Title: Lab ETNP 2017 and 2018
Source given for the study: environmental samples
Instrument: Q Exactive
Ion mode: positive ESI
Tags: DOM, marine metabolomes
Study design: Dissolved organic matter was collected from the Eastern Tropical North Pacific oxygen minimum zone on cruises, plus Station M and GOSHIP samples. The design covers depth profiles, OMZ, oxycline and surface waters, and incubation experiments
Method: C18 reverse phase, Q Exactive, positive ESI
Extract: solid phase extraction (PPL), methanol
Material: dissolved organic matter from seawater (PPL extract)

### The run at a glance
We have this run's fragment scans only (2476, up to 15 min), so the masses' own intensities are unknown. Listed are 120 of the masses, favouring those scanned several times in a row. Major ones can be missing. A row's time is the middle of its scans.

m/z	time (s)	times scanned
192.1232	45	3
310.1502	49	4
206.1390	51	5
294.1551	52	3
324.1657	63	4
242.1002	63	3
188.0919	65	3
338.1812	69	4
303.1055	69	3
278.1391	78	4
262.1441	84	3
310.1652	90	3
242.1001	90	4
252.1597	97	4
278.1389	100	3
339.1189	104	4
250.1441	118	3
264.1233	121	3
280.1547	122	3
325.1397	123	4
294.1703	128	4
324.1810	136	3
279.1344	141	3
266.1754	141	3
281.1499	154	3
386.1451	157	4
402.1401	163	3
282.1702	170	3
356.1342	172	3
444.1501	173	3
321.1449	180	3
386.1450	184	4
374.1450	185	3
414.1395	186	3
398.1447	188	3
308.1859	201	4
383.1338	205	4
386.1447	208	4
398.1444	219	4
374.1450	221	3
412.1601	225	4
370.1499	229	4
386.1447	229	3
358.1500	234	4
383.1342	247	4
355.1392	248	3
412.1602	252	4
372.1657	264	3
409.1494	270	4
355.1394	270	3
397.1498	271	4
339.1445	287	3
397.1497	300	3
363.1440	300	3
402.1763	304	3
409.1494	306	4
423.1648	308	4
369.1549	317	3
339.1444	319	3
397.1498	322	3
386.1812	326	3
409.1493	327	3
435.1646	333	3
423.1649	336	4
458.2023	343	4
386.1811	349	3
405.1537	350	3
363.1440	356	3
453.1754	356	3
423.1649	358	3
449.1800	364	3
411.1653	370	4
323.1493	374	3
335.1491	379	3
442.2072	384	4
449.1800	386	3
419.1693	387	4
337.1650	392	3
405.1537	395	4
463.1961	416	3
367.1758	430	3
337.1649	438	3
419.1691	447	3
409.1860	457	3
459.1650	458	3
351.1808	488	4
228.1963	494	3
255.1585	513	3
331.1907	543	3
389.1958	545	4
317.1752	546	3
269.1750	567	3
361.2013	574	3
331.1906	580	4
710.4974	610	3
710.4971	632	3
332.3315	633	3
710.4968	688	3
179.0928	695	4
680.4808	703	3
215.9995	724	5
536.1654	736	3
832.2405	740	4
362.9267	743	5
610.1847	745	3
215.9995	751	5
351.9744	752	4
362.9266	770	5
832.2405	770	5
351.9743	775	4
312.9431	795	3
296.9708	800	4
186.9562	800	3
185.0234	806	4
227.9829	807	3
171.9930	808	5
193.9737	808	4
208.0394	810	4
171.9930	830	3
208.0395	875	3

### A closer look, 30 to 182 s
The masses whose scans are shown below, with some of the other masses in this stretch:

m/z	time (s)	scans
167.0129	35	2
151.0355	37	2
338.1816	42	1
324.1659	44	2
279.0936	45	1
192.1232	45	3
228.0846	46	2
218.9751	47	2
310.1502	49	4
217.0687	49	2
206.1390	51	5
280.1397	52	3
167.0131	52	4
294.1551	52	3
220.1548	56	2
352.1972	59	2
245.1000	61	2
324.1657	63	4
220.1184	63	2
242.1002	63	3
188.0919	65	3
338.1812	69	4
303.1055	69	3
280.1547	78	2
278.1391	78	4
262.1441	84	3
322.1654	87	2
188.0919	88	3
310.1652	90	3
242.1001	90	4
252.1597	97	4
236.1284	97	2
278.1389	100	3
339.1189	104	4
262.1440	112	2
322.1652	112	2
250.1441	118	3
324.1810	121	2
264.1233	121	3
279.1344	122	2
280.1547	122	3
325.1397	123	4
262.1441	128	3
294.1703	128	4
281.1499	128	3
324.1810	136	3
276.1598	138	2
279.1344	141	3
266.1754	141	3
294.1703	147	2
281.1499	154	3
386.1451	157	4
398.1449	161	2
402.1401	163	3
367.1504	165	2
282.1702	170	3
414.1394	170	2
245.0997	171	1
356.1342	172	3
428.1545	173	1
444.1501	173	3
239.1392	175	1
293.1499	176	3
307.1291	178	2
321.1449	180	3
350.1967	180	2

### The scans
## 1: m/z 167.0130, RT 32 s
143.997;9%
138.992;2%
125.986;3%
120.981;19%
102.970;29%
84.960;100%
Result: Likely inorganic or metal-containing ion. (p = 0.80)

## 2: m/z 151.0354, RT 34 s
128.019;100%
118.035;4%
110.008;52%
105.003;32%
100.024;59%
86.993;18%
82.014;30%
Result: Probably not a sample metabolite as such: magnesium adduct ion, MgC5H7N2O2+. (p = 0.79)

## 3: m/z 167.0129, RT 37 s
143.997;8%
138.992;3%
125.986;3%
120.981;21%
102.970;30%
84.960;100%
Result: Likely inorganic or metal-containing ion. (p = 0.80)

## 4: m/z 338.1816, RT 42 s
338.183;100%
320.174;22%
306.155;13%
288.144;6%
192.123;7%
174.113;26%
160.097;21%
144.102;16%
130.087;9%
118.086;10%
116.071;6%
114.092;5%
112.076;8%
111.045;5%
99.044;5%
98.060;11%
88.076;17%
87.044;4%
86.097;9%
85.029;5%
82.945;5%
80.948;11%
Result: C14H28NO8+; most likely C14H27NO8 as [M+H]+. No structure assigned. (p = 0.86).
Peak formulas, by exact mass: 85.029 = C4H5O2+ | 86.097 = C5H12N+ | 87.044 = C4H7O2+ | 88.076 = C4H10NO+ | 98.060 = C5H8NO+ | 99.044 = C5H7O2+ | 111.045 = C6H7O2+ | 112.076 = C6H10NO+ | 114.092 = C6H12NO+ | 116.071 = C5H10NO2+ | 118.086 = C5H12NO2+ | 130.087 = C6H12NO2+ | 144.102 = C7H14NO2+ | 160.097 = C7H14NO3+ | 174.113 = C8H16NO3+ | 192.123 = C8H18NO4+ | 288.144 = C13H22NO6+ | 306.155 = C13H24NO7+ | 338.183 = C14H28NO8+ (precursor)

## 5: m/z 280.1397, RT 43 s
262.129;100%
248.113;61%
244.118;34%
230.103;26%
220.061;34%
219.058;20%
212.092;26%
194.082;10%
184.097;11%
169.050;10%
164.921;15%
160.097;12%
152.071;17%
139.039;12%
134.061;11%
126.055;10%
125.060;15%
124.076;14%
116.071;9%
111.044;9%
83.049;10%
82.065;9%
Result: C11H22NO7+; most likely C11H21NO7 as [M+H]+. No structure assigned. (p = 0.85).
Peak formulas, by exact mass: 82.065 = C5H8N+ | 83.049 = C5H7O+ | 111.044 = C6H7O2+ | 116.071 = C5H10NO2+ | 124.076 = C7H10NO+ | 125.060 = C7H9O2+ | 126.055 = C6H8NO2+ | 134.061 = C8H8NO+ | 139.039 = C7H7O3+ | 152.071 = C8H10NO2+ | 160.097 = C7H14NO3+ | 169.050 = C8H9O4+ | 184.097 = C9H14NO3+ | 194.082 = C10H12NO3+ | 212.092 = C10H14NO4+ | 230.103 = C10H16NO5+ | 244.118 = C11H18NO5+ | 248.113 = C10H18NO6+ | 262.129 = C11H20NO6+

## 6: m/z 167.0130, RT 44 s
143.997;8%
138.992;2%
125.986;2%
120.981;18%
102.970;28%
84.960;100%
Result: Likely inorganic or metal-containing ion. (p = 0.80)

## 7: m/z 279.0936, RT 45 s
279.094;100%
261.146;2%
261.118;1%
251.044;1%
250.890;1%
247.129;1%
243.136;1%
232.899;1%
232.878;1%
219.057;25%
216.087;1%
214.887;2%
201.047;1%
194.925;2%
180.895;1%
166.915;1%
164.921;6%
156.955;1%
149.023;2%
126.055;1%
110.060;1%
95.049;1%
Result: Tentative composition C18H16OP+. This scan alone may not settle the call.

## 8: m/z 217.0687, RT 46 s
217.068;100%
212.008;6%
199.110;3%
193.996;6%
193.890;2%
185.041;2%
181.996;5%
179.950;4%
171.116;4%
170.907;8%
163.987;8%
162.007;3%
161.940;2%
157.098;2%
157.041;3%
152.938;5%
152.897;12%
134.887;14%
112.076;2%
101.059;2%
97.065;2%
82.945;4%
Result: Tentative composition C7H14NaO6+. This scan alone may not settle the call.

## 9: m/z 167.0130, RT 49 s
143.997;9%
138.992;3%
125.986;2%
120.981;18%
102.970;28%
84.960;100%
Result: Likely inorganic or metal-containing ion. (p = 0.80)

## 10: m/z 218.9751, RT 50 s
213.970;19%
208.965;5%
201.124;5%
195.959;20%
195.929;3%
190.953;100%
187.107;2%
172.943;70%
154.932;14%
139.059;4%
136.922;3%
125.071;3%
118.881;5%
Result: Likely inorganic or metal-containing ion. (p = 0.80)

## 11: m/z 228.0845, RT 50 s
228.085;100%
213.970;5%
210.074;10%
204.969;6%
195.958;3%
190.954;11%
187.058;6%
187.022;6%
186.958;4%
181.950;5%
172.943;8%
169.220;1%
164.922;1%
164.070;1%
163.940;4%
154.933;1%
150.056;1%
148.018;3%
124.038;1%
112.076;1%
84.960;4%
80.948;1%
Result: Tentative composition C8H15NNaO5+. This scan alone may not settle the call.

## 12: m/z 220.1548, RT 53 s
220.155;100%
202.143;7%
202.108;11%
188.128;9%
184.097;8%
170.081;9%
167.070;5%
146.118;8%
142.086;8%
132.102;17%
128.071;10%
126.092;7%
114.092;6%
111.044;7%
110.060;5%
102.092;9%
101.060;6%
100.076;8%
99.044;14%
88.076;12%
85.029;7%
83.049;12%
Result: C10H22NO4+; most likely C10H21NO4 as [M+H]+. No structure assigned. (p = 0.78).
Peak formulas, by exact mass: 83.049 = C5H7O+ | 85.029 = C4H5O2+ | 88.076 = C4H10NO+ | 99.044 = C5H7O2+ | 100.076 = C5H10NO+ | 101.060 = C5H9O2+ | 102.092 = C5H12NO+ | 110.060 = C6H8NO+ | 111.044 = C6H7O2+ | 114.092 = C6H12NO+ | 126.092 = C7H12NO+ | 132.102 = C6H14NO2+ | 142.086 = C7H12NO2+ | 146.118 = C7H16NO2+ | 188.128 = C9H18NO3+ | 202.143 = C10H20NO3+ | 220.155 = C10H22NO4+ (precursor)

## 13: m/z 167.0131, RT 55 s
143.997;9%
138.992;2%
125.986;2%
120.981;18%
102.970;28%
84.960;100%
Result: Likely inorganic or metal-containing ion. (p = 0.80)

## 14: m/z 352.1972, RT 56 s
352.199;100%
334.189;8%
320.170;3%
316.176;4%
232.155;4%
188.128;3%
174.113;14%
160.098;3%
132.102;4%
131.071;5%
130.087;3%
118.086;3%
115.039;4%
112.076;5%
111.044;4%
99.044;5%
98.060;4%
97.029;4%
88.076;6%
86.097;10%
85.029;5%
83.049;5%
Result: C15H30NO8+; most likely C15H29NO8 as [M+H]+. No structure assigned. This scan alone may not settle the call. (p = 0.89).
Peak formulas, by exact mass: 83.049 = C5H7O+ | 85.029 = C4H5O2+ | 86.097 = C5H12N+ | 88.076 = C4H10NO+ | 97.029 = C5H5O2+ | 98.060 = C5H8NO+ | 99.044 = C5H7O2+ | 111.044 = C6H7O2+ | 112.076 = C6H10NO+ | 115.039 = C5H7O3+ | 118.086 = C5H12NO2+ | 130.087 = C6H12NO2+ | 131.071 = C6H11O3+ | 132.102 = C6H14NO2+ | 160.098 = C7H14NO3+ | 174.113 = C8H16NO3+ | 188.128 = C9H18NO3+ | 232.155 = C11H22NO4+ | 316.176 = C15H26NO6+ | 320.170 = C14H26NO7+ | 352.199 = C15H30NO8+ (precursor)

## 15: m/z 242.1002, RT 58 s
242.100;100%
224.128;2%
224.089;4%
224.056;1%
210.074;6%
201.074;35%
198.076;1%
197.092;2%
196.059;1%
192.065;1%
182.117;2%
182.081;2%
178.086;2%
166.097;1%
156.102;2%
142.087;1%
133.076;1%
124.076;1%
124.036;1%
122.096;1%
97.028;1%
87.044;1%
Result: C9H17NNaO5+; most likely C9H17NO5 as [M+Na]+. No structure assigned. This scan alone may not settle the call. (p = 0.85).
Peak formulas, by exact mass: 156.102 = C8H14NO2+ | 182.081 = C9H12NO3+ | 201.074 = C7H14NaO5+ | 210.074 = C8H13NNaO4+ | 224.089 = C9H15NNaO4+ | 242.100 = C9H17NNaO5+ (precursor)

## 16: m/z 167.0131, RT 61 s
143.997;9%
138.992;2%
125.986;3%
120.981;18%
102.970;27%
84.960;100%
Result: Likely inorganic or metal-containing ion. (p = 0.80)

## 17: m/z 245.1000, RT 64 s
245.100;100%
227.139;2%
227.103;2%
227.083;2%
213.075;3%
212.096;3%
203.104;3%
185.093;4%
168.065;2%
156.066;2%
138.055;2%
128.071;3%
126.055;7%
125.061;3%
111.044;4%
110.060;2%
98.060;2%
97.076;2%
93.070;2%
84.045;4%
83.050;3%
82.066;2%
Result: Tentative composition C9H18NaO6+. This scan alone may not settle the call.

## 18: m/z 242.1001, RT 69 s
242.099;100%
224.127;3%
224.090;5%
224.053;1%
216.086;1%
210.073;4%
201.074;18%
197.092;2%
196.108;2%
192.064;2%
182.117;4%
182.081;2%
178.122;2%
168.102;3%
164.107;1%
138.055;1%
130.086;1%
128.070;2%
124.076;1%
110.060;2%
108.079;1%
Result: Tentative composition C9H17NNaO5+. (p = 0.76).
Peak formulas, by exact mass: 108.079 = C5H11NNa+ | 110.060 = C6H8NO+ | 124.076 = C7H10NO+ | 128.070 = C6H10NO2+ | 130.086 = C6H12NO2+ | 138.055 = C7H8NO2+ | 168.102 = C9H14NO2+ | 182.081 = C9H12NO3+ | 201.074 = C7H14NaO5+ | 210.073 = C8H13NNaO4+ | 224.090 = C9H15NNaO4+ | 242.099 = C9H17NNaO5+ (precursor)

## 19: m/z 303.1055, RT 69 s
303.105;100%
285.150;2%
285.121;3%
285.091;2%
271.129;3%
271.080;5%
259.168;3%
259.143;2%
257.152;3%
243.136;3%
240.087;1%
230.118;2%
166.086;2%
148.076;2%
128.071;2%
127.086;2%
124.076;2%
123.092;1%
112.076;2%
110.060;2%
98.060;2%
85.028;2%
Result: Neutral losses: CH4O to 271.080. By mass alone: 128.071 C6H10NO2+, 127.086 C6H11N2O+, 124.076 C7H10NO+, 123.092 C7H11N2+, 112.076 C6H10NO+, 110.060 C6H8NO+, 98.060 C5H8NO+, 85.028 C4H5O2+.

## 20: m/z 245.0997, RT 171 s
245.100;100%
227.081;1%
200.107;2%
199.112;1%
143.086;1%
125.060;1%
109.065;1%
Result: Composition C9H18NaO6+; not identified further. Another ion of the same compound would help confirm this.

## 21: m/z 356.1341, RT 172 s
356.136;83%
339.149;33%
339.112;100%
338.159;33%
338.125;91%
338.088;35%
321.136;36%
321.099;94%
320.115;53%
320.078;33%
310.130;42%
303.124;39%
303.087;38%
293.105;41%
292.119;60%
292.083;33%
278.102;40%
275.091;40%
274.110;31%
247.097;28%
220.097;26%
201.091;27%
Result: Tentative composition C16H22NO8+.

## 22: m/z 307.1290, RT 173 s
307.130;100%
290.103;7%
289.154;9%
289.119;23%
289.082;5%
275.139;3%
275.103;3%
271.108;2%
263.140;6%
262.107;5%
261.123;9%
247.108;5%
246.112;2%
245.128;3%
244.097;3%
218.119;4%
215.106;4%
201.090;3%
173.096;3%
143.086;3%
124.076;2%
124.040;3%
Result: Tentative composition C15H19N2O5+. (p = 0.85).
Peak formulas, by exact mass: 124.040 = C6H6NO2+ | 124.076 = C7H10NO+ | 143.086 = C11H11+ | 173.096 = C12H13O+ | 215.106 = C14H15O2+ | 218.119 = C13H16NO2+ | 244.097 = C14H14NO3+ | 245.128 = C14H17N2O2+ | 246.112 = C14H16NO3+ | 247.108 = C13H15N2O3+ | 262.107 = C14H16NO4+ | 263.140 = C14H19N2O3+ | 271.108 = C15H15N2O3+ | 275.103 = C14H15N2O4+ | 289.119 = C15H17N2O4+ | 290.103 = C15H16NO5+ | 307.130 = C15H19N2O5+ (precursor)

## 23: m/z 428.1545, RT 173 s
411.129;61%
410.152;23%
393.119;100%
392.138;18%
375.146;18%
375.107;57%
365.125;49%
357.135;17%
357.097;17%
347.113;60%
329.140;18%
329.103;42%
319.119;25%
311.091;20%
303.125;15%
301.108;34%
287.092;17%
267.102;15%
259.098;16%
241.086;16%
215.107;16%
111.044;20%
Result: Neutral losses: NH3 to 411.129, H2O + NH3 to 393.119. By mass alone: 111.044 C6H7O2+. Ranked ion formulas (unconfirmed): C19H26NO10+ 0.30.

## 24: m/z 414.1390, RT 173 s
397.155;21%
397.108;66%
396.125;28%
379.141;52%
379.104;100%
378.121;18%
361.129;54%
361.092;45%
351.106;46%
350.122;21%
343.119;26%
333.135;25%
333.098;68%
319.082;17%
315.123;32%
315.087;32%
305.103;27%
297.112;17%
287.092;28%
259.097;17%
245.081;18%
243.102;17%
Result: C18H24NO10+; most likely C18H20O10 as [M+NH4]+. No structure assigned. (p = 0.88).
Peak formulas, by exact mass: 243.102 = C15H15O3+ | 245.081 = C14H13O4+ | 259.097 = C15H15O4+ | 287.092 = C16H15O5+ | 305.103 = C16H17O6+ | 315.087 = C17H15O6+ | 319.082 = C16H15O7+ | 333.098 = C17H17O7+ | 350.122 = C14H22O10+• | 361.092 = C18H17O8+ | 379.104 = C18H19O9+

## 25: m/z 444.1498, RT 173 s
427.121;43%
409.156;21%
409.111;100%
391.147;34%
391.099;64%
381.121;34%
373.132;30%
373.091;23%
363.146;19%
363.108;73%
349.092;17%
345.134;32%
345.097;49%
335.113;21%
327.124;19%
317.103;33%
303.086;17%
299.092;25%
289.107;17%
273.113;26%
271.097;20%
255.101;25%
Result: Composition C19H26NO11+; not identified further. (p = 1.00).
Peak formulas, by exact mass: 255.101 = C16H15O3+ | 271.097 = C16H15O4+ | 273.113 = C16H17O4+ | 289.107 = C16H17O5+ | 299.092 = C17H15O5+ | 303.086 = C16H15O6+ | 317.103 = C17H17O6+ | 335.113 = C17H19O7+ | 345.097 = C18H17O7+ | 349.092 = C17H17O8+ | 363.108 = C18H19O8+ | 391.147 = C16H25NO10+•

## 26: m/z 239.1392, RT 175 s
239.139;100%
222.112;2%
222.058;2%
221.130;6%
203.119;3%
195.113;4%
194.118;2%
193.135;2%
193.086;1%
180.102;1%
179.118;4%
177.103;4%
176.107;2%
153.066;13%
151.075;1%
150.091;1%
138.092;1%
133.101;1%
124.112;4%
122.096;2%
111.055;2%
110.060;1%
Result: C12H19N2O3+; most likely C12H18N2O3 as [M+H]+. No structure assigned. (p = 0.78).
Peak formulas, by exact mass: 110.060 = C6H8NO+ | 111.055 = C5H7N2O+ | 122.096 = C8H12N+ | 124.112 = C8H14N+ | 133.101 = C10H13+ | 138.092 = C8H12NO+ | 150.091 = C9H12NO+ | 151.075 = C9H11O2+ | 153.066 = C7H9N2O2+ | 176.107 = C11H14NO+ | 177.103 = C10H13N2O+ | 179.118 = C10H15N2O+ | 180.102 = C10H14NO2+ | 193.086 = C11H13O3+ | 193.135 = C11H17N2O+ | 194.118 = C11H16NO2+ | 195.113 = C10H15N2O2+ | 203.119 = C12H15N2O+ | 222.112 = C12H16NO3+ | 239.139 = C12H19N2O3+ (precursor)

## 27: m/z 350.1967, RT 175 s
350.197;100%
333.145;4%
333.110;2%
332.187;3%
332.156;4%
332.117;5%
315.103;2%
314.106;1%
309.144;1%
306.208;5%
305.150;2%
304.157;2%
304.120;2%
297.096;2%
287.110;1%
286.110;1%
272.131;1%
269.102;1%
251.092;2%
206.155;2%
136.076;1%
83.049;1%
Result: Likely metal adduct ion. (p = 0.60)

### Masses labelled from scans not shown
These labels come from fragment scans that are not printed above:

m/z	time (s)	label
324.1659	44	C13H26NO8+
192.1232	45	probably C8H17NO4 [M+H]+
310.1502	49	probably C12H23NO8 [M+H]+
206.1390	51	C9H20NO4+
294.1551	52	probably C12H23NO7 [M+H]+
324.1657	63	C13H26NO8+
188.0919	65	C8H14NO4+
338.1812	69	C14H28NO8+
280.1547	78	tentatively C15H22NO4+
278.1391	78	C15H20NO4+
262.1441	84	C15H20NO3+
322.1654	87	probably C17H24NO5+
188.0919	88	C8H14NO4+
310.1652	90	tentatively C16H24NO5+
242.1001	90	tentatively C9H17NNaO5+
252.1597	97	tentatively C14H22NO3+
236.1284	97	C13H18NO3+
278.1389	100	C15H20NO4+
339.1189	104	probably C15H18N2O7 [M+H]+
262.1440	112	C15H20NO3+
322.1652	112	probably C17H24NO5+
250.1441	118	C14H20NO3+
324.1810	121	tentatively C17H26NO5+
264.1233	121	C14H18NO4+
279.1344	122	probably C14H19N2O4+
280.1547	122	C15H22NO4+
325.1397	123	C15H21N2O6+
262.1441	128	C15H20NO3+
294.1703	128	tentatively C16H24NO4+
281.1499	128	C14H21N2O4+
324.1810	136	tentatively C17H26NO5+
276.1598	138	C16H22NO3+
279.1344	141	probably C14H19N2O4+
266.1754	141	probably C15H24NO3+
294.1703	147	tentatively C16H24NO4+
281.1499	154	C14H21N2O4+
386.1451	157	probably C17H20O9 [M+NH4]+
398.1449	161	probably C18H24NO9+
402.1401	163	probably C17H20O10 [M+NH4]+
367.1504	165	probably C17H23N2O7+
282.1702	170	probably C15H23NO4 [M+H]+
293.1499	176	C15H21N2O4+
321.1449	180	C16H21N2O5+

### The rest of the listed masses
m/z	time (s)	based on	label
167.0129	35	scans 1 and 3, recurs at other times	probably an inorganic or metal-containing ion (perhaps background, or a peak's tail)
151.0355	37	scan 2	probably a magnesium adduct ion
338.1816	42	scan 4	probably C14H27NO8 [M+H]+
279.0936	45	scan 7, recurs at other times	tentatively C18H16OP+ (perhaps background, or a peak's tail)
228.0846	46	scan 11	tentatively C8H15NNaO5+
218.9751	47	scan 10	probably an inorganic or metal-containing ion
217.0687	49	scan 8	tentatively C7H14NaO6+
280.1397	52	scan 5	probably C11H21NO7 [M+H]+
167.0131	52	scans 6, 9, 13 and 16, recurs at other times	probably an inorganic or metal-containing ion (perhaps background, or a peak's tail)
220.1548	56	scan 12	probably C10H21NO4 [M+H]+
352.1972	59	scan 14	probably C15H29NO8 [M+H]+
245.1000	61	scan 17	tentatively C9H18NaO6+
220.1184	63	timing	probably [M+H]+ of the molecule that gives 242.1002 (C9H17NO5)
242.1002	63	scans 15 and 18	probably C9H17NO5 [M+Na]+
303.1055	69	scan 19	unknown
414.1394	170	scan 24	probably C18H20O10 [M+NH4]+
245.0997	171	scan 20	probably C9H18NaO6+
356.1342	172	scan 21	tentatively C16H22NO8+
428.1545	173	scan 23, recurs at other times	unknown (perhaps background, or a peak's tail)
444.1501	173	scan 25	C19H26NO11+
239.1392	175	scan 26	probably C12H18N2O3 [M+H]+
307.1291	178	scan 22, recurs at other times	tentatively C15H19N2O5+ (perhaps background, or a peak's tail)
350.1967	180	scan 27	probably a metal adduct ion

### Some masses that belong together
- At 63 s, 2 masses probably come from one molecule, C9H17NO5: 242.1002 [M+Na]+ and 220.1184 [M+H]+.